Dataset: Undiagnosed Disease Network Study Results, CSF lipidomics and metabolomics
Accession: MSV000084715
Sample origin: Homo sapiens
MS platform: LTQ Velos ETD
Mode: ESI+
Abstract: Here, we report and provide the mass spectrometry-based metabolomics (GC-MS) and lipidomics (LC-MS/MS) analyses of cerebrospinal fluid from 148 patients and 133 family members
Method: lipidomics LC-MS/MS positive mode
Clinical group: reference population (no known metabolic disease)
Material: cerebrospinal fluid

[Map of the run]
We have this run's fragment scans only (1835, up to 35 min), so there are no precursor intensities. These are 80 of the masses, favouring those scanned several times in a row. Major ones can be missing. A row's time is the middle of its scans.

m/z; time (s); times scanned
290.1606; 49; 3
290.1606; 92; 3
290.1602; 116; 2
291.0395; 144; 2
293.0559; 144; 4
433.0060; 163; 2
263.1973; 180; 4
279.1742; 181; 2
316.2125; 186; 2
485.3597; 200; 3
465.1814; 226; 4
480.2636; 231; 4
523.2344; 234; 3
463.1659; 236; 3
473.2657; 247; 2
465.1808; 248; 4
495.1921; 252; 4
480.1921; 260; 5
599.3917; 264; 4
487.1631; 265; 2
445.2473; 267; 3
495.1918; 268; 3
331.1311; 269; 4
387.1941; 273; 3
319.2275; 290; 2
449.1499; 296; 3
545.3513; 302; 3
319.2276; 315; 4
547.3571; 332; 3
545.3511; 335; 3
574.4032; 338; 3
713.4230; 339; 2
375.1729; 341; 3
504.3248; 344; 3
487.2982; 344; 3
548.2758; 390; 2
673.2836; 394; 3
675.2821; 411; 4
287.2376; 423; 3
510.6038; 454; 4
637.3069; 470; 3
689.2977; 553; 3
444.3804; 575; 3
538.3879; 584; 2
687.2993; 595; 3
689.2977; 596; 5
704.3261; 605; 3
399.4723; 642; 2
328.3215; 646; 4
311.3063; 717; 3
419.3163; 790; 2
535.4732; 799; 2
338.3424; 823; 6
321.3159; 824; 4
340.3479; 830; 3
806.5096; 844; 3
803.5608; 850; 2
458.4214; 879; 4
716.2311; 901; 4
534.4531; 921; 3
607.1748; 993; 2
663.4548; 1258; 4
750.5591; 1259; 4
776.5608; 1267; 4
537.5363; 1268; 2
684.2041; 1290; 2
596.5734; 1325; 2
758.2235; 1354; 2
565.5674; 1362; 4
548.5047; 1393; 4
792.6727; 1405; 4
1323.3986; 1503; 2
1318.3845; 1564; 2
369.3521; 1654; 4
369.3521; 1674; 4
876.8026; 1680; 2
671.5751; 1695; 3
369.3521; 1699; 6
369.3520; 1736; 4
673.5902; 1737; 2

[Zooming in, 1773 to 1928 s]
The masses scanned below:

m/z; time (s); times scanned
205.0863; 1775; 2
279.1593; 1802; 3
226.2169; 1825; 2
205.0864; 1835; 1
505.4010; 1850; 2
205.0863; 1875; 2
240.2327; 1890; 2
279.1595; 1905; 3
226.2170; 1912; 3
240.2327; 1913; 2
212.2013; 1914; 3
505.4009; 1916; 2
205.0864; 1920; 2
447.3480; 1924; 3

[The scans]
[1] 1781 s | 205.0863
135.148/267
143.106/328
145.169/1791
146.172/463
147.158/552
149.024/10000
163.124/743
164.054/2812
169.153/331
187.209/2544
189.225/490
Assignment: Tentative composition C12H13O3+.
Peaks:
  149.024 C8H5O3+

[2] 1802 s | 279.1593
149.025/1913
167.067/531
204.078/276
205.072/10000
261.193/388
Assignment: Composition C16H23O4+; not identified further. A better scan would help confirm this. Some main peaks are unassigned, so the spectrum may be mixed.

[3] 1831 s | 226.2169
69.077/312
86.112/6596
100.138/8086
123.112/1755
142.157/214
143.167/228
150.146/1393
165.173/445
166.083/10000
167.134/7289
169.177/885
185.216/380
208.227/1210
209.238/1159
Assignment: Tentative composition C14H28NO+. A better scan would help confirm this.

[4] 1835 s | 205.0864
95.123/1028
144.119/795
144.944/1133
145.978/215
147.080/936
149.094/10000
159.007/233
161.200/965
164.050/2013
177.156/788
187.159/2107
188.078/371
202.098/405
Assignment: Tentative composition C12H13O3+. A better scan would help confirm this. Some main peaks are unassigned, so the spectrum may be mixed.

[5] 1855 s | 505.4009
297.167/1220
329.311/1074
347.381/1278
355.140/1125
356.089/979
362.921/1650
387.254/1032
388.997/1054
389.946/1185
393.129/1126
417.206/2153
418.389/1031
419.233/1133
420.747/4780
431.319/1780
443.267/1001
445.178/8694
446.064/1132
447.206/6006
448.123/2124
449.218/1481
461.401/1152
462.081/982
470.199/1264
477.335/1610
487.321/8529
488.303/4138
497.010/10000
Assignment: Tentative composition C30H53N2O4+. A better scan would help confirm this.

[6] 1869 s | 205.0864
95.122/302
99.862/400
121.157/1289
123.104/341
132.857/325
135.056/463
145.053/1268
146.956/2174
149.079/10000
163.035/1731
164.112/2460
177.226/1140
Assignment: Tentative composition C12H13O3+. A better scan would help confirm this. Some main peaks are unassigned, so the spectrum may be mixed.

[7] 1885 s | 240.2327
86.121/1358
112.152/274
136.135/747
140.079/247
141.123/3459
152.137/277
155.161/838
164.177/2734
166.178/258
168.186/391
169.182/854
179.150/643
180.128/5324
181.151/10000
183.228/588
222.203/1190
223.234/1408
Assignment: Tentative composition C15H30NO+. A better scan would help confirm this.

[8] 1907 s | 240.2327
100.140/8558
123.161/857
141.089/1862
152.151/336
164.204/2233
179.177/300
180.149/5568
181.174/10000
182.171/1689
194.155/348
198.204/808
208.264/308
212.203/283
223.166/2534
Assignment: Tentative composition C15H30NO+. A better scan would help confirm this.

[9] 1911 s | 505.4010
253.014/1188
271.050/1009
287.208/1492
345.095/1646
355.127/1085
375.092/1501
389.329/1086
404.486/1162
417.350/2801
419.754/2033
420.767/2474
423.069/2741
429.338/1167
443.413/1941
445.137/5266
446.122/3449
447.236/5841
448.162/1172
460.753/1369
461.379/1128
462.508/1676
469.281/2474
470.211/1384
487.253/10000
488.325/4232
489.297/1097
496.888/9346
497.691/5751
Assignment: Tentative composition C30H53N2O4+. A better scan would help confirm this.

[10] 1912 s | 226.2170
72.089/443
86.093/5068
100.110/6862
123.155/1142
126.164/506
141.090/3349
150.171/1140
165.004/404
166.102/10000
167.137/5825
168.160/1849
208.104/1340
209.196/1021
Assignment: Tentative composition C14H28NO+. A better scan would help confirm this.

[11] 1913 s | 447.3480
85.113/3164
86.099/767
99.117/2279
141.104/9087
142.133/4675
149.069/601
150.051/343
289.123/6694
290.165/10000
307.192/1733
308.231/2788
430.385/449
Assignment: Tentative composition C28H47O4+. A better scan would help confirm this. Some main peaks are unassigned, so the spectrum may be mixed.

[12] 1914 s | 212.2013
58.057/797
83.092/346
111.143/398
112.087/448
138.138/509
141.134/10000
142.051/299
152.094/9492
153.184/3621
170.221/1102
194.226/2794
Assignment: Tentative composition C13H26NO+. A better scan would help confirm this.

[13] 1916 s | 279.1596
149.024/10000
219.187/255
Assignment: C16H23O4+; most likely C16H22O4 as [M+H]+. No structure assigned.
Peaks:
  149.024 C8H5O3+
Structure candidates for C16H22O4 [M+H]+, most likely first:
  Diisobutyl phthalate, CC(C)COC(=O)c1ccccc1C(=O)OCC(C)C: 0.21
  Dibutyl phthalate, CCCCOC(=O)c1ccccc1C(=O)OCCCC: 0.06
  Octyl hydrogen phthalate, CCCCCCCCOC(=O)c1ccccc1C(=O)O: 0.06
  other: 0.67

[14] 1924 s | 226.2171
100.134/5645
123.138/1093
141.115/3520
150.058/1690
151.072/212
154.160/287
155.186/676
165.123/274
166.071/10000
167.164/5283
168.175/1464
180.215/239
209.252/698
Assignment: Tentative composition C14H28NO+. A better scan would help confirm this.

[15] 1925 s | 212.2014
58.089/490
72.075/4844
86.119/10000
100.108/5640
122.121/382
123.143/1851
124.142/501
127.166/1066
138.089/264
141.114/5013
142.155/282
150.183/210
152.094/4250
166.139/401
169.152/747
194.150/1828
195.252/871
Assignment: Tentative composition C13H26NO+. A better scan would help confirm this.

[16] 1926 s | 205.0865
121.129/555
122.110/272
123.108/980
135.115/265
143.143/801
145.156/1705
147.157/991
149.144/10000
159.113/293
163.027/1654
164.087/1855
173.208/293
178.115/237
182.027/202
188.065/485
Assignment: Tentative composition C12H13O3+. A better scan would help confirm this. Some main peaks are unassigned, so the spectrum may be mixed.

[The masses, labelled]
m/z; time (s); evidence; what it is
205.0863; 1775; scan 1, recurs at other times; tentatively C12H13O3+ (perhaps background, or a peak's tail)
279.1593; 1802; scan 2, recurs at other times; probably C16H23O4+ (the spectrum may be mixed) (perhaps background, or a peak's tail)
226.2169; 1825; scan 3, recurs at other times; tentatively C14H28NO+ (perhaps background, or a peak's tail)
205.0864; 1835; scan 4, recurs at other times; tentatively C12H13O3+ (the spectrum may be mixed) (perhaps background, or a peak's tail)
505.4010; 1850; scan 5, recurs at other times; tentatively C30H53N2O4+ (perhaps background, or a peak's tail)
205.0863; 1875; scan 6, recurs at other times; tentatively C12H13O3+ (the spectrum may be mixed) (perhaps background, or a peak's tail)
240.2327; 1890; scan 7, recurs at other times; tentatively C15H30NO+ (perhaps background, or a peak's tail)
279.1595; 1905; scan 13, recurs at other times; probably C16H22O4 [M+H]+ (perhaps background, or a peak's tail)
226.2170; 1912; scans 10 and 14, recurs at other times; tentatively C14H28NO+ (perhaps background, or a peak's tail)
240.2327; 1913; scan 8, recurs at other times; tentatively C15H30NO+ (perhaps background, or a peak's tail)
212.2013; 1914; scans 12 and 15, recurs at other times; tentatively C13H26NO+ (perhaps background, or a peak's tail)
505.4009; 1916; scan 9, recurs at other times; tentatively C30H53N2O4+ (perhaps background, or a peak's tail)
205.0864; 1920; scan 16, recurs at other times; tentatively C12H13O3+ (the spectrum may be mixed) (perhaps background, or a peak's tail)
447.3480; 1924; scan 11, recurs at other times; tentatively C28H47O4+ (the spectrum may be mixed) (perhaps background, or a peak's tail)